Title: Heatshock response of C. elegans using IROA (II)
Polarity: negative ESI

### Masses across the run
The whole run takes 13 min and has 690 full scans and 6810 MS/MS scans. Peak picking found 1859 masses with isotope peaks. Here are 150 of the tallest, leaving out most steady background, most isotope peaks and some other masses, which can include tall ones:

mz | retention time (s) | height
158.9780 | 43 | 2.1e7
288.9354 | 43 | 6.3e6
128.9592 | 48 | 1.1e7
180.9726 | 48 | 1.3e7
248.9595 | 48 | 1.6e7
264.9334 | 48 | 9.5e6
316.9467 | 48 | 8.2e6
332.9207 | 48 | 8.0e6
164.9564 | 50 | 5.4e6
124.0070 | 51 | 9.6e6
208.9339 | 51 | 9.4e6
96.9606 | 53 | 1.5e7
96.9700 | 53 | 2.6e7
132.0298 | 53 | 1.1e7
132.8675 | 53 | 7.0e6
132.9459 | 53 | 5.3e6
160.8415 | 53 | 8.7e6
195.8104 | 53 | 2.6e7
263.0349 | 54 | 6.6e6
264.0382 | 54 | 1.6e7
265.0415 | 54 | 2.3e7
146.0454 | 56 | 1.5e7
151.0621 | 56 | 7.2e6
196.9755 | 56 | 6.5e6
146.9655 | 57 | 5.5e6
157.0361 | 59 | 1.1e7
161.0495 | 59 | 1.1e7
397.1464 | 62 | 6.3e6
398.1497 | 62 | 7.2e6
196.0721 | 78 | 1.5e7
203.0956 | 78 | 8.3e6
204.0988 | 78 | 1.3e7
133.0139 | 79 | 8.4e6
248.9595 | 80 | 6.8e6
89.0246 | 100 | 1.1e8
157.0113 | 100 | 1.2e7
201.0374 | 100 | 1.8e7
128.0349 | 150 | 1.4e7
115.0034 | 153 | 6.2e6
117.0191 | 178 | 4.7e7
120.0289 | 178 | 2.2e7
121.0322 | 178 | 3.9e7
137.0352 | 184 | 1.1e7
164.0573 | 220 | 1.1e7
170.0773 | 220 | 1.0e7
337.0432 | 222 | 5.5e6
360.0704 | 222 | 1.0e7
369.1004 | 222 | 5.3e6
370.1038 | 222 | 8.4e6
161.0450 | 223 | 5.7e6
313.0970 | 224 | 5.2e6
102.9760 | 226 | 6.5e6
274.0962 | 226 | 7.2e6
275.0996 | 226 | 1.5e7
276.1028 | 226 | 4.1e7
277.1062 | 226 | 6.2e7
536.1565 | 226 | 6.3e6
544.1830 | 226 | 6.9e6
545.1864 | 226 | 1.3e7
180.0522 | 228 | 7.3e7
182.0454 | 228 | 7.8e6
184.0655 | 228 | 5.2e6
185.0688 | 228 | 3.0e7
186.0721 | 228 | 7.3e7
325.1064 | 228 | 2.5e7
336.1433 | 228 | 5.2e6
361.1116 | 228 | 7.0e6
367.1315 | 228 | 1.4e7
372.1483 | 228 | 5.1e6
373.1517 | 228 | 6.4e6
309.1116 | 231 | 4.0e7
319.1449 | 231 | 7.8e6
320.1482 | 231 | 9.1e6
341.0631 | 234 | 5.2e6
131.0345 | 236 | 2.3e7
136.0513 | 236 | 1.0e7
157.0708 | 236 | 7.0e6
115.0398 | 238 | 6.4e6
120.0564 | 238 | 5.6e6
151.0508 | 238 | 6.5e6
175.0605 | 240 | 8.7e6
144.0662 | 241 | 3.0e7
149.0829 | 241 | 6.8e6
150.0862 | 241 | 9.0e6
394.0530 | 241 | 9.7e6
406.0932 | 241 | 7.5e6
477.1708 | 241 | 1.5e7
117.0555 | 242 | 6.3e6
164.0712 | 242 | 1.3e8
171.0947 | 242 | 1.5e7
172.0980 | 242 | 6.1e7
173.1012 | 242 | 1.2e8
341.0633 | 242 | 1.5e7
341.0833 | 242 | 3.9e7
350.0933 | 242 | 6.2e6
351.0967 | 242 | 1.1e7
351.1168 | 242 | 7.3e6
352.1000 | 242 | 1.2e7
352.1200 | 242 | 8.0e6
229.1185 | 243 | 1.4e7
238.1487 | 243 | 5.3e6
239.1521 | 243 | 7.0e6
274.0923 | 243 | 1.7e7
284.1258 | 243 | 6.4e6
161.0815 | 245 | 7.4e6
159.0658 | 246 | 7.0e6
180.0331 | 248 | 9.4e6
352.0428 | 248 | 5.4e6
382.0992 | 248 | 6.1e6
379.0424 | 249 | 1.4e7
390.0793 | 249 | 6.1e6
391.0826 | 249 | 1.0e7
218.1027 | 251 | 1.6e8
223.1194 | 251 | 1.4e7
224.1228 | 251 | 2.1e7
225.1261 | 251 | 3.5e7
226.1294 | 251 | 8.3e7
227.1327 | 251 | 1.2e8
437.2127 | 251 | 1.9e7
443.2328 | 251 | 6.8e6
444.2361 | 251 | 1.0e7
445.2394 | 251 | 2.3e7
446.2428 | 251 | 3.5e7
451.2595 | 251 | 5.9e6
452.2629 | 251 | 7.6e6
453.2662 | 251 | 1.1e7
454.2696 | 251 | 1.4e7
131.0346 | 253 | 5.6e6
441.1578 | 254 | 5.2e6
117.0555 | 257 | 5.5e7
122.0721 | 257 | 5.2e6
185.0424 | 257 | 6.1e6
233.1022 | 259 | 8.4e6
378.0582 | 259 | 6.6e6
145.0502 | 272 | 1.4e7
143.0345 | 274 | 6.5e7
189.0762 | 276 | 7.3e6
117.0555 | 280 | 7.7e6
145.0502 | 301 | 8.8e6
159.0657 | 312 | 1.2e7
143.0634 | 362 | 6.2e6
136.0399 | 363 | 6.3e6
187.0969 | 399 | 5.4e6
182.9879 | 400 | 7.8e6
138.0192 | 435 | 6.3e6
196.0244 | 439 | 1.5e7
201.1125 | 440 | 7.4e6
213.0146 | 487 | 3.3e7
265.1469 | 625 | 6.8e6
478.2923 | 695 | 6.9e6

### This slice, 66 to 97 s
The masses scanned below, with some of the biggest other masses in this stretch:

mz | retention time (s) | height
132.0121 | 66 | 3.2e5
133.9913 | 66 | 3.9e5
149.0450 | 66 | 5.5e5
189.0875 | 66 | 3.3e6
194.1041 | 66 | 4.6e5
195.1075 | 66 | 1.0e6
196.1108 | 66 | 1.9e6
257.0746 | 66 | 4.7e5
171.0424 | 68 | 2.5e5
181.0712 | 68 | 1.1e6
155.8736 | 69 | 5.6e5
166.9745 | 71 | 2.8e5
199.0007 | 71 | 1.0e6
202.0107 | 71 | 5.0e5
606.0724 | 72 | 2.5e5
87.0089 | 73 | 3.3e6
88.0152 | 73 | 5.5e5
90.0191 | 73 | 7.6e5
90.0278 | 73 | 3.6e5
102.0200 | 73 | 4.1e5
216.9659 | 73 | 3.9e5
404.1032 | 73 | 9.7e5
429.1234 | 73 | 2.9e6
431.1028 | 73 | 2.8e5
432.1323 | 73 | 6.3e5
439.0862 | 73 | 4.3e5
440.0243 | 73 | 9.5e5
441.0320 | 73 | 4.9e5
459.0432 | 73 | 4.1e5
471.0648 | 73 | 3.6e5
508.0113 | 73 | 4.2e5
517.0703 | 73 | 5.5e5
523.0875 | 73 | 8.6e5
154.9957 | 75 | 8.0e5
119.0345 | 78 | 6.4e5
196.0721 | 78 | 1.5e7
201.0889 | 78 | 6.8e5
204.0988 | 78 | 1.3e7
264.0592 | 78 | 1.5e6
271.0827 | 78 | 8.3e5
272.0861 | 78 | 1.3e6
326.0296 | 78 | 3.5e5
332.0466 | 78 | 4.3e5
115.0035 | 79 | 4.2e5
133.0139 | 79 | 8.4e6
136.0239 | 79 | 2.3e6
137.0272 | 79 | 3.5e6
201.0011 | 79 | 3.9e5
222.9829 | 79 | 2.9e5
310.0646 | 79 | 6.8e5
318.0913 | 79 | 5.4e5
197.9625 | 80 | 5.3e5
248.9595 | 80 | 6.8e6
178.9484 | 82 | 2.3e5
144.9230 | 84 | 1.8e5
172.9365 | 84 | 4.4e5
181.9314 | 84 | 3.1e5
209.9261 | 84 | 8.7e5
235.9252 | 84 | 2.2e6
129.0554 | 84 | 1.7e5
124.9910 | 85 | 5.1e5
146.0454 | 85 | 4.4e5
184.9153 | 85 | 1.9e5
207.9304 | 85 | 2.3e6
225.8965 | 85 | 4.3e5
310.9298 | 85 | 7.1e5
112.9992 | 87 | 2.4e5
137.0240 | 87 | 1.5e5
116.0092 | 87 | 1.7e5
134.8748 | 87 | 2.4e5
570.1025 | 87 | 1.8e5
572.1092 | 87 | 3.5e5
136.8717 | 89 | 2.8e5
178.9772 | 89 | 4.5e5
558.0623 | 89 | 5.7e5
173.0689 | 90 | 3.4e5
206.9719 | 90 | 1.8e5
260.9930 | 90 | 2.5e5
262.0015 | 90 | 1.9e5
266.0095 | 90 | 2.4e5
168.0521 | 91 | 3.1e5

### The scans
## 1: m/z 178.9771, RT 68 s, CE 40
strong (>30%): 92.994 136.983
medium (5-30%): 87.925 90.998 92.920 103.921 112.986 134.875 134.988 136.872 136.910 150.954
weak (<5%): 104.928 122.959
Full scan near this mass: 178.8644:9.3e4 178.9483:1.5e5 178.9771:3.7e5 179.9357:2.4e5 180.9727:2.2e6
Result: Reads as inorganic or metal-containing ion. (p = 0.80) The spectrum may be mixed.

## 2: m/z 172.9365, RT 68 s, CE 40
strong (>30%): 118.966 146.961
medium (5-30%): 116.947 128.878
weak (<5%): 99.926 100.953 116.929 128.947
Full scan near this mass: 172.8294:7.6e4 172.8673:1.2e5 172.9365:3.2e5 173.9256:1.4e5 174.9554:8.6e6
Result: Reads as inorganic or metal-containing ion. (p = 0.80) The spectrum may be mixed.

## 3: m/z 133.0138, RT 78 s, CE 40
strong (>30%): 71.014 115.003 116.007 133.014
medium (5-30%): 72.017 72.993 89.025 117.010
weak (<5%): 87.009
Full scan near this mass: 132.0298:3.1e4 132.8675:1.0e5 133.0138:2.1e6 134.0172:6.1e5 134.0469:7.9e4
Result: [M-H]-, C4H6O5, O=C(O)CC(O)C(=O)O, Malic acid [level 2]. Belongs to Organic acids and derivatives > Hydroxy acids and derivatives.
Peaks: 71.014 C3H3O2- loss of CH2O3 | 72.993 C2HO3- loss of C2H4O2 | 87.009 C3H3O3- loss of CH2O2 | 89.025 C3H5O3- loss of CO2 | 115.003 C4H3O4- loss of H2O | 133.014 C4H5O5- (precursor)

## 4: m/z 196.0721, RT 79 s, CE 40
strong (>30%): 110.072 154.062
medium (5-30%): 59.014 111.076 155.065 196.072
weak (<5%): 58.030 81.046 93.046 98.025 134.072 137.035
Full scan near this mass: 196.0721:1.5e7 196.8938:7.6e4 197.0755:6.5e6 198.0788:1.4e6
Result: Putatively N-Acetylhistidine (C8H11N3O3, [M-H]-): CC(=O)NC(Cc1cnc[nH]1)C(=O)O. Class: Organic acids and derivatives > Carboxylic acids and derivatives.
Peaks: 58.030 C2H4NO- | 59.014 C2H3O2- acetate or sugar cross-ring ion | 81.046 C4H5N2- | 93.046 C5H5N2- | 98.025 C4H4NO2- loss of C4H6N2O | 110.072 C5H8N3- loss of C3H2O3 | 134.072 C7H8N3- loss of CH2O3 | 137.035 C6H5N2O2- loss of C2H5NO | 154.062 C6H8N3O2- loss of C2H2O | 196.072 C8H10N3O3- (precursor)

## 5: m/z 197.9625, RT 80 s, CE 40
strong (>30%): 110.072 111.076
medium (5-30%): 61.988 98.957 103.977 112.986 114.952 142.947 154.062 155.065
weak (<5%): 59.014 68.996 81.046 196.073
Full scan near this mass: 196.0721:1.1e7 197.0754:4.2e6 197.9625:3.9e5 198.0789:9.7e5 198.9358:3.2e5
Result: Not annotated. The spectrum may be mixed.

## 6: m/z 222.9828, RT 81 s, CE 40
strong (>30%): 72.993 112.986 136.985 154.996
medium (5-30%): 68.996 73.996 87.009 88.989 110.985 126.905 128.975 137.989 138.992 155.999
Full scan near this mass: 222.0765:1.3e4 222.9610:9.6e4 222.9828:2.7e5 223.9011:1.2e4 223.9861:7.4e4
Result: No confident match or formula.

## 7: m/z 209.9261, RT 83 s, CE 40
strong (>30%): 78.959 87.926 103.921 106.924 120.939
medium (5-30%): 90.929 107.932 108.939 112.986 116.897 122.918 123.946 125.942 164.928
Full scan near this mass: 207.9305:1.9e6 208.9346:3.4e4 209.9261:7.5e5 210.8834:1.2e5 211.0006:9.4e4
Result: Reads as inorganic or metal-containing ion. (p = 0.80)

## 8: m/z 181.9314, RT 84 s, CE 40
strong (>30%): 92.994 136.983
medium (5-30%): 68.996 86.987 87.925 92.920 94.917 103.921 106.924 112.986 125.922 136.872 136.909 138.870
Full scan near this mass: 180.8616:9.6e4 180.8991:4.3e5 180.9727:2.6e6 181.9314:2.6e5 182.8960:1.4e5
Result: Reads as inorganic or metal-containing ion. (p = 0.80)

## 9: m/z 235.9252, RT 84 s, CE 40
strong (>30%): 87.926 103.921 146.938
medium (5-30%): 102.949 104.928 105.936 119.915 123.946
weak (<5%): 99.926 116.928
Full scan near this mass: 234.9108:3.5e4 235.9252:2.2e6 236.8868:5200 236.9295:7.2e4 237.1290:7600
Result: Reads as inorganic or metal-containing ion. (p = 0.80)

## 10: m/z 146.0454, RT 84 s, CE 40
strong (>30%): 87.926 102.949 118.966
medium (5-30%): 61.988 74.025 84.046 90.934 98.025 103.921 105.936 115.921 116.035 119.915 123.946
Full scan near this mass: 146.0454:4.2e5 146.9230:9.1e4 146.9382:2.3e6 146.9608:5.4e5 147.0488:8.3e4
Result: No annotation.

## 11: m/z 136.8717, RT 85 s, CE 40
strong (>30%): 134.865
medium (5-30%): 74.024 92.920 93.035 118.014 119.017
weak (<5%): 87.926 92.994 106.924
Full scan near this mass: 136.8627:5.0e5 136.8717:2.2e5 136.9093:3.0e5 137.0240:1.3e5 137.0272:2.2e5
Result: Reads as inorganic or metal-containing ion. (p = 0.80) The spectrum may be mixed.

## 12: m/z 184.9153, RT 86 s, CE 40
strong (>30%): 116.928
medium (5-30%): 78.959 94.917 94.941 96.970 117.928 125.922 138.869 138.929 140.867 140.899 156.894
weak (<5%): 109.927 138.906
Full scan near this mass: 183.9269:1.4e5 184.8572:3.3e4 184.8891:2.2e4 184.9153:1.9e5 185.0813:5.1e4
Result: Reads as inorganic or metal-containing ion. (p = 0.80)

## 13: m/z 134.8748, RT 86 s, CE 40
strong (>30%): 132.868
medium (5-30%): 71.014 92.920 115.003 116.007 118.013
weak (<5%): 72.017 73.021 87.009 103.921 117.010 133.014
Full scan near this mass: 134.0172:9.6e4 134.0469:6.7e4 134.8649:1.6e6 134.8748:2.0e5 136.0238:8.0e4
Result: No confident match or formula. The spectrum may be mixed.

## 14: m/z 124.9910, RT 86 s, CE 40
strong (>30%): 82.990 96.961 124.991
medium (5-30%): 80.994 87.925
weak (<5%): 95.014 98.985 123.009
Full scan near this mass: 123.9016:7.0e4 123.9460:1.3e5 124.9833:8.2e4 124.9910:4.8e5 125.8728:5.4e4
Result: [M-H]- of C2H6O4S; a weak lead is Isethionic acid, O=S(=O)(O)CCO or something close to it. (p = 0.63).
Peaks: 96.961 HO4S- loss of C2H4 | 124.991 C2H5O4S- (precursor)
Structure candidates for C2H6O4S [M-H]-, most likely first: 0.43 Isethionic acid, O=S(=O)(O)CCO | 0.20 Ethyl sulfate, CCOS(=O)(=O)O | 0.37 other

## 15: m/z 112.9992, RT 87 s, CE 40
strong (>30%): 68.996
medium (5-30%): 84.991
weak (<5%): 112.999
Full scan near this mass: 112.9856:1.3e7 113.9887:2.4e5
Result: Ion formula probably C3HN2O3-. A better scan would help confirm this. Much of the strong signal is not assigned to this ion. The spectrum may be mixed.

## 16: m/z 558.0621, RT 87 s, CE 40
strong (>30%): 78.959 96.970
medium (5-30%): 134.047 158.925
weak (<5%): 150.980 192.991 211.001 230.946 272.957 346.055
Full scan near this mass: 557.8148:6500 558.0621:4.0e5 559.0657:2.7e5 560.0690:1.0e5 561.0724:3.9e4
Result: Adenosine 5'-diphosphoribose, C15H23N5O14P2, [M-H]-, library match (level 2). SMILES Nc1ncnc2c1ncn2C1OC(COP(=O)(O)OP(=O)(O)OCC(O)C(O)C(O)C=O)C(O)C1O The isomer Nc1ncnc2c1ncn2C1OC(COP(=O)(O)OP(=O)(O)OCC2OC(O)C(O)C2O)C(O)C1O fits about as well.
Peaks: 78.959 O3P- | 96.970 H2O4P- | 134.047 C5H4N5- | 150.980 C3H4O5P- | 192.991 C5H6O6P- | 211.001 C5H8O7P- | 272.957 C5H7O9P2-

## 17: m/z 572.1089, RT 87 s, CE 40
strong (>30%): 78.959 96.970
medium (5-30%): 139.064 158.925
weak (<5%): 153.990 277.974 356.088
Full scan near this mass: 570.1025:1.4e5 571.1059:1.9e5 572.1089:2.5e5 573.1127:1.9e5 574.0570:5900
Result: Reads as inorganic or metal-containing ion. (p = 0.65)

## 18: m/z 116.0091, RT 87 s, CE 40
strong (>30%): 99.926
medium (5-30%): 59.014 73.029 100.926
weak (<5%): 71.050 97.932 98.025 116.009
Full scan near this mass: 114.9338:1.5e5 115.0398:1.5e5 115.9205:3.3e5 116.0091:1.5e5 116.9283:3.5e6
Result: No confident match or formula. The spectrum may be mixed.

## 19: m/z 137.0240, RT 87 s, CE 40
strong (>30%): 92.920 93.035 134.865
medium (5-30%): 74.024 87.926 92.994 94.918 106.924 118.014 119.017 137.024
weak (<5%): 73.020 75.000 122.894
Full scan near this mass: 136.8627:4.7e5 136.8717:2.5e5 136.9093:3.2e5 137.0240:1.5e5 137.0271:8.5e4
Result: C7H5O3-; most likely C7H6O3 as [M-H]-. No structure assigned. The spectrum may be mixed.

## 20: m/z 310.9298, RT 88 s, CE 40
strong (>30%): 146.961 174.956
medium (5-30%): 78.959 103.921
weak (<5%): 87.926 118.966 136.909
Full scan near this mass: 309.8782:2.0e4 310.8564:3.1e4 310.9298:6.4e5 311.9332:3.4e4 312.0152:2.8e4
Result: Reads as inorganic or metal-containing ion. (p = 0.80)

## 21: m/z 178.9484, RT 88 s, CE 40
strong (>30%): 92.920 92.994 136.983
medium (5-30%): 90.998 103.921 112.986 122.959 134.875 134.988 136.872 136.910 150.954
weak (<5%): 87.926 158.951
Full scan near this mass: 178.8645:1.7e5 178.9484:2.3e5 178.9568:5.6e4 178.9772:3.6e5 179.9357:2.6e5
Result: Reads as inorganic or metal-containing ion. (p = 0.80) The spectrum may be mixed.

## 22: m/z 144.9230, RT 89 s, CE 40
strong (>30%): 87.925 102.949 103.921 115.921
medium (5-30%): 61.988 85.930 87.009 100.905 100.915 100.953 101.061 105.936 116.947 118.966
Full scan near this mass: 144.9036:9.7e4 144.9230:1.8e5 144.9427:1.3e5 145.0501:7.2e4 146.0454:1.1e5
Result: Reads as inorganic or metal-containing ion. (p = 0.80) The spectrum may be mixed.

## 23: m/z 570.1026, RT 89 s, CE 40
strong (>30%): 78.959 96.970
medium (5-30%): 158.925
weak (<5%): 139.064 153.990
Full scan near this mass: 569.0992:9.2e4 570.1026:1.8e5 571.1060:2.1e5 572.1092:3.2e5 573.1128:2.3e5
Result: Reads as inorganic or metal-containing ion. (p = 0.65)

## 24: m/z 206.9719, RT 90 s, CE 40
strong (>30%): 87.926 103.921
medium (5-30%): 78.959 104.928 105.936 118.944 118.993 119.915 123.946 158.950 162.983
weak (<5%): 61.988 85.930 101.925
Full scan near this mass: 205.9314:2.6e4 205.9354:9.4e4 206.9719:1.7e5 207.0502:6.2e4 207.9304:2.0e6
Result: Reads as inorganic or metal-containing ion. (p = 0.80)

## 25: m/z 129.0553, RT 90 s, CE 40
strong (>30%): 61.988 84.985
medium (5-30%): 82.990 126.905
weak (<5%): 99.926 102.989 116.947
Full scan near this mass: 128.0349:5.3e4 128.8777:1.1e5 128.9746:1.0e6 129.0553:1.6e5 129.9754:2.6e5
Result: Ion formula C6H9O3-; adduct and structure open. Much of the strong signal is not assigned to this ion. The spectrum may be mixed.

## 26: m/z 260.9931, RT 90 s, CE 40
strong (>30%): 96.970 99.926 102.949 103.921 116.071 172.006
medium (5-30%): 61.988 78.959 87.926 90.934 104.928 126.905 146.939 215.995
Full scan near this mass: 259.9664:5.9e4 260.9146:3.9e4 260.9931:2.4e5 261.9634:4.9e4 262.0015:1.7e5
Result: Reads as inorganic or metal-containing ion. (p = 0.65)

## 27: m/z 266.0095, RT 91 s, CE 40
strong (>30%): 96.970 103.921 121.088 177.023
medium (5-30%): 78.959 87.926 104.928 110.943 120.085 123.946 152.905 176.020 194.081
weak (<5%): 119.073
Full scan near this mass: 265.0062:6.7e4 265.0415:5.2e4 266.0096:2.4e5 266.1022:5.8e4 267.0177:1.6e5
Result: Reads as inorganic or metal-containing ion. (p = 0.65)

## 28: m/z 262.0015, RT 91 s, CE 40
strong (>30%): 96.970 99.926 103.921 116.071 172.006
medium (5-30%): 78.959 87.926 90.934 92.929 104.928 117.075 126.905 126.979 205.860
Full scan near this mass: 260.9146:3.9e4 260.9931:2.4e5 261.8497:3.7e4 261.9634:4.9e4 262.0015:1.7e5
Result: Reads as inorganic or metal-containing ion. (p = 0.80)

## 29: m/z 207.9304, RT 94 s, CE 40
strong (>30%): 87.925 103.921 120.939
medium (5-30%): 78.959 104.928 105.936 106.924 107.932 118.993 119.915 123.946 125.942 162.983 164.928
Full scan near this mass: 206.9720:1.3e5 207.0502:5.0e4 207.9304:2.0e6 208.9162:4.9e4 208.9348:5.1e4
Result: Reads as inorganic or metal-containing ion. (p = 0.80)

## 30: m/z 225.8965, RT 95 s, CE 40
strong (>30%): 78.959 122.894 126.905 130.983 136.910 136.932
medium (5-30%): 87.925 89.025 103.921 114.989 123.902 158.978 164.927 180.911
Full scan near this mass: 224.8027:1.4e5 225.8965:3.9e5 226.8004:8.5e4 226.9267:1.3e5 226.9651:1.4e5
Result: Reads as inorganic or metal-containing ion. (p = 0.80)

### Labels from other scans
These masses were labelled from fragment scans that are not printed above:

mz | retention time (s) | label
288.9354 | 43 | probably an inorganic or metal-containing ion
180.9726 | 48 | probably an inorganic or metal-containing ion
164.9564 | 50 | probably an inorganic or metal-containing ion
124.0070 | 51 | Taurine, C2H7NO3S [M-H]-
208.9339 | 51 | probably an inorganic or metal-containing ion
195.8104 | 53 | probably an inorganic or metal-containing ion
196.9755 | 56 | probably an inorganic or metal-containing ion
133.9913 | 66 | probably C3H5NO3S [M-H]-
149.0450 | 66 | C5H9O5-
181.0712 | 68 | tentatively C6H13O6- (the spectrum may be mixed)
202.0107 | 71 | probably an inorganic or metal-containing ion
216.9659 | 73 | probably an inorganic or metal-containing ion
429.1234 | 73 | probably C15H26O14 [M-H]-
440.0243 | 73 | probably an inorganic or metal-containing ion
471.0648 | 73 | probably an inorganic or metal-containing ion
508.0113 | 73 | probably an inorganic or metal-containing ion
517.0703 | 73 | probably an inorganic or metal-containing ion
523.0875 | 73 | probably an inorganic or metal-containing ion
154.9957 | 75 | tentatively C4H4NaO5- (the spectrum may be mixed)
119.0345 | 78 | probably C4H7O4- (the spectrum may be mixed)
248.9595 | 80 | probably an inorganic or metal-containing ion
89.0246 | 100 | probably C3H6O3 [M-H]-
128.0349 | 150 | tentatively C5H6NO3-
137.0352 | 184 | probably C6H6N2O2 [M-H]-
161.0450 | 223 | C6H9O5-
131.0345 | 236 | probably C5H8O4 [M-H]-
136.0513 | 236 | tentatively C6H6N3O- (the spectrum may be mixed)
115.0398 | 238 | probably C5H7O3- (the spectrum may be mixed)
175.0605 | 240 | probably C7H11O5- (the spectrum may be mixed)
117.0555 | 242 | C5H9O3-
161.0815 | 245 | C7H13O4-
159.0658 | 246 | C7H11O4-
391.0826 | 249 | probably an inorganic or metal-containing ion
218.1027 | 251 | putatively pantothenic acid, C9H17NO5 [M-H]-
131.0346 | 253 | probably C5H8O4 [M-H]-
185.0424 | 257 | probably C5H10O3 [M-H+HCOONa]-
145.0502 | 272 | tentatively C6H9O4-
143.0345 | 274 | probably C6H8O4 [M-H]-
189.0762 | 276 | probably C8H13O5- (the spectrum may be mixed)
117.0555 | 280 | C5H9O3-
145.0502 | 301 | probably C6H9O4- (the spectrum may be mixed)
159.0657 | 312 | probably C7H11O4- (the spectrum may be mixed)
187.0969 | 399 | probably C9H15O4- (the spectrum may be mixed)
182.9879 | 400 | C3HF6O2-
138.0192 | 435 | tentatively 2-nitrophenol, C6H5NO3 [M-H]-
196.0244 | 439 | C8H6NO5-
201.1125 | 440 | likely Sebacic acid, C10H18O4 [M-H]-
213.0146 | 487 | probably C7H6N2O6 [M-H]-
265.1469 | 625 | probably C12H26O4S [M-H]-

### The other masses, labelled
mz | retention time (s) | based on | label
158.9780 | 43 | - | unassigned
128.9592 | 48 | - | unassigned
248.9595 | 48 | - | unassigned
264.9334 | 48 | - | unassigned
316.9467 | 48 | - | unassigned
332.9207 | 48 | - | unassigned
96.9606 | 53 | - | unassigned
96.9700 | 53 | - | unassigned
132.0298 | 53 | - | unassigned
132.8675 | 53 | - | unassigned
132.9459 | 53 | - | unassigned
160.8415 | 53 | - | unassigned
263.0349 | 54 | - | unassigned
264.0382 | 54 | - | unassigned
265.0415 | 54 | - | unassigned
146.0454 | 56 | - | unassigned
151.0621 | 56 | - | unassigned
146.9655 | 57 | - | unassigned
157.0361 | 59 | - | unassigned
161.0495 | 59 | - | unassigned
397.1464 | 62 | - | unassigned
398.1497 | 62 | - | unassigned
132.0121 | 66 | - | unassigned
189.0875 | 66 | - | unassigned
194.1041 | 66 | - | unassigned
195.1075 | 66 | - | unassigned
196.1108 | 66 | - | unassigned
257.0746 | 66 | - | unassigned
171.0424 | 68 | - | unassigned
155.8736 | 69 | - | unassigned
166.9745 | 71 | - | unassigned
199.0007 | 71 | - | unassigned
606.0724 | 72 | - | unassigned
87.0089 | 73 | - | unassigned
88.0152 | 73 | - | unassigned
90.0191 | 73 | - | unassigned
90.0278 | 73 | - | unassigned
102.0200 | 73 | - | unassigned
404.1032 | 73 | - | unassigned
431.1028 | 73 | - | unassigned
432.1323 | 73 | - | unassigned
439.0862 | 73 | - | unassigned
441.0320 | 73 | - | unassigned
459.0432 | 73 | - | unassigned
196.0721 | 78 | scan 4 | putatively N-Acetylhistidine, C8H11N3O3 [M-H]-
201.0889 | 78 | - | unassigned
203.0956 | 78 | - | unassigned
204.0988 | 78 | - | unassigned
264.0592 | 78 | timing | probably [M-H+HCOONa]- of the molecule that gives 196.0721 (putatively N-Acetylhistidine)
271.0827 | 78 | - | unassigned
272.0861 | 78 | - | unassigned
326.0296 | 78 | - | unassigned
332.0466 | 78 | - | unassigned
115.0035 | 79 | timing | probably [M-H-H2O]- of the molecule that gives 133.0139 (putatively Malic acid)
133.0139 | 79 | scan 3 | putatively Malic acid, C4H6O5 [M-H]-
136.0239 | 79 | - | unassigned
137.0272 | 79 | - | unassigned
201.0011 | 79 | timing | probably [M-H+HCOONa]- of the molecule that gives 133.0139 (putatively Malic acid)
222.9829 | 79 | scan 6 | unassigned
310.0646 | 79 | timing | probably [M+CF3COO]- of the molecule that gives 196.0721 (putatively N-Acetylhistidine)
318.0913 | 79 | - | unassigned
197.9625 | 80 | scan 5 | unassigned
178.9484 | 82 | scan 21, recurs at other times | probably an inorganic or metal-containing ion (perhaps background, or a peak's tail)
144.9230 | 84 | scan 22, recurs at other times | probably an inorganic or metal-containing ion (perhaps background, or a peak's tail)
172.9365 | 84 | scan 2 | probably an inorganic or metal-containing ion
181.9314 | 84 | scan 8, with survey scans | probably an isotope peak of 179.9357
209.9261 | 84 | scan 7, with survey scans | probably an isotope peak of 207.9304
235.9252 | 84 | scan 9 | probably an inorganic or metal-containing ion
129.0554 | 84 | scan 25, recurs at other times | probably C6H9O3- (the spectrum may be mixed) (perhaps background, or a peak's tail)
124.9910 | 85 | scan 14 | tentatively Isethionic acid or an isomer, C2H6O4S [M-H]-
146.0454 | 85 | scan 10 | unassigned
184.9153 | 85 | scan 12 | probably an inorganic or metal-containing ion
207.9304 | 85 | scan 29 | probably an inorganic or metal-containing ion
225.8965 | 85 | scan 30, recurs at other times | probably an inorganic or metal-containing ion (perhaps background, or a peak's tail)
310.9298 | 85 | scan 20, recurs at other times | probably an inorganic or metal-containing ion (perhaps background, or a peak's tail)
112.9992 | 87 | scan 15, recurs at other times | tentatively C3HN2O3- (the spectrum may be mixed) (perhaps background, or a peak's tail)
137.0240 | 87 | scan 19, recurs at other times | probably C7H6O3 [M-H]- (the spectrum may be mixed) (perhaps background, or a peak's tail)
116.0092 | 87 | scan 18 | unassigned
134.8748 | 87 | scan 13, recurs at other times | unassigned (perhaps background, or a peak's tail)
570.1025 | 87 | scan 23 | probably an inorganic or metal-containing ion
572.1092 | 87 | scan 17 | probably an inorganic or metal-containing ion
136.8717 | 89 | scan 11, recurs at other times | probably an inorganic or metal-containing ion (perhaps background, or a peak's tail)
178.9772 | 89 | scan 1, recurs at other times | probably an inorganic or metal-containing ion (perhaps background, or a peak's tail)
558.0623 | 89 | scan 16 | putatively Adenosine 5'-diphosphoribose or an isomer, C15H23N5O14P2 [M-H]-
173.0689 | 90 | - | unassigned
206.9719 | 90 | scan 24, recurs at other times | probably an inorganic or metal-containing ion (perhaps background, or a peak's tail)
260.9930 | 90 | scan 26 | probably an inorganic or metal-containing ion
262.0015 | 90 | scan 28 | probably an inorganic or metal-containing ion
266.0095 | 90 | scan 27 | probably an inorganic or metal-containing ion
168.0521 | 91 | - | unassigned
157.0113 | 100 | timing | probably [M-H+HCOONa]- of the molecule that gives 89.0246 (C3H6O3)
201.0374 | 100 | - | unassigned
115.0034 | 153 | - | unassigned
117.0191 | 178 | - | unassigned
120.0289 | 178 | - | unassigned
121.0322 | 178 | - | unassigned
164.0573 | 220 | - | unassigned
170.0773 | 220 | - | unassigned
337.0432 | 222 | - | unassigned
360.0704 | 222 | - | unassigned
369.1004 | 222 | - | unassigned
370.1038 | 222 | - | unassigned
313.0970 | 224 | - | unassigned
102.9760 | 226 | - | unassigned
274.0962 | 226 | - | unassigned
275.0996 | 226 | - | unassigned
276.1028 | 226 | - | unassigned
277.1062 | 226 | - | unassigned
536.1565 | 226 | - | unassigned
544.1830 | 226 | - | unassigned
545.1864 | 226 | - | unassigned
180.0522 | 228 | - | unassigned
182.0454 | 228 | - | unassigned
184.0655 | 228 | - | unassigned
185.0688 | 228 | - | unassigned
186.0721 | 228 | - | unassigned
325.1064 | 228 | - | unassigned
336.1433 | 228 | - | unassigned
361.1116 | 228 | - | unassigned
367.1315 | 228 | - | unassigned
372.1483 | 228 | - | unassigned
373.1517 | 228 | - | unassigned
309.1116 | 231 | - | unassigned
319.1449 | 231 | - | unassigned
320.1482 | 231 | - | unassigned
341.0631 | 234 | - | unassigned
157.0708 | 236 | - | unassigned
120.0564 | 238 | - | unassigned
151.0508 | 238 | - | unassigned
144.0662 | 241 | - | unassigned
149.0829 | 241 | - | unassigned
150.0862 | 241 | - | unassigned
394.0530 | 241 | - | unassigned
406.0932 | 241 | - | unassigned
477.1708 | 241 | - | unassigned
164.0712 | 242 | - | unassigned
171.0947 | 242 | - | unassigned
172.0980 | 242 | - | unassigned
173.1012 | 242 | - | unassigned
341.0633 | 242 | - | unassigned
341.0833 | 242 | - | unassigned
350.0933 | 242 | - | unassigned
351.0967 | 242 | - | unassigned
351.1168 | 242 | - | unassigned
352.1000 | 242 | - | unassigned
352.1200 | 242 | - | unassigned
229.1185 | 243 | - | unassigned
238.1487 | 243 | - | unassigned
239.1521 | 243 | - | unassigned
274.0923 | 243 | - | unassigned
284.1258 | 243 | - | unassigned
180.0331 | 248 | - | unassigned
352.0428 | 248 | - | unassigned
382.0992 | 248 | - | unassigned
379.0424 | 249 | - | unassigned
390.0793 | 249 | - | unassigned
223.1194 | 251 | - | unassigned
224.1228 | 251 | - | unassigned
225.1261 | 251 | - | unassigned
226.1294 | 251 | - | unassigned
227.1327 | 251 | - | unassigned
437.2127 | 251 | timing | probably [2M-H]- of the molecule that gives 218.1027 (putatively pantothenic acid)
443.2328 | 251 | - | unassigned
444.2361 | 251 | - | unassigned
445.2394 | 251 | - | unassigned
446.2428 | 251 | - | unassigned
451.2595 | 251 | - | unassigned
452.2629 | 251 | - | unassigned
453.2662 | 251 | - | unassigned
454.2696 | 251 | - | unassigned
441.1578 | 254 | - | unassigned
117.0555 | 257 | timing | probably [M-H]- of the molecule that gives 185.0424 (C5H10O3)
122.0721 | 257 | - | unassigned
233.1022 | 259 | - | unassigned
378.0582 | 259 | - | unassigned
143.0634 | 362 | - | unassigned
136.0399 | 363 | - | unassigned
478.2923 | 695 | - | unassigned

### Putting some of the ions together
- At 78 s, 3 masses probably come from one molecule, putatively N-Acetylhistidine (C8H11N3O3): 196.0721 [M-H]-, 264.0592 [M-H+HCOONa]- and 310.0646 [M+CF3COO]-.
- At 79 s, 3 masses probably come from one molecule, putatively Malic acid (C4H6O5): 133.0139 [M-H]-, 201.0011 [M-H+HCOONa]- and 115.0035 [M-H-H2O]-.
- At 100 s, 2 masses probably come from one molecule, C3H6O3: 89.0246 [M-H]- and 157.0113 [M-H+HCOONa]-.
- At 251 s, 2 masses probably come from one molecule, putatively pantothenic acid (C9H17NO5): 218.1027 [M-H]- and 437.2127 [2M-H]-.
- At 257 s, 2 masses probably come from one molecule, C5H10O3: 185.0424 [M-H+HCOONa]- and 117.0555 [M-H]-.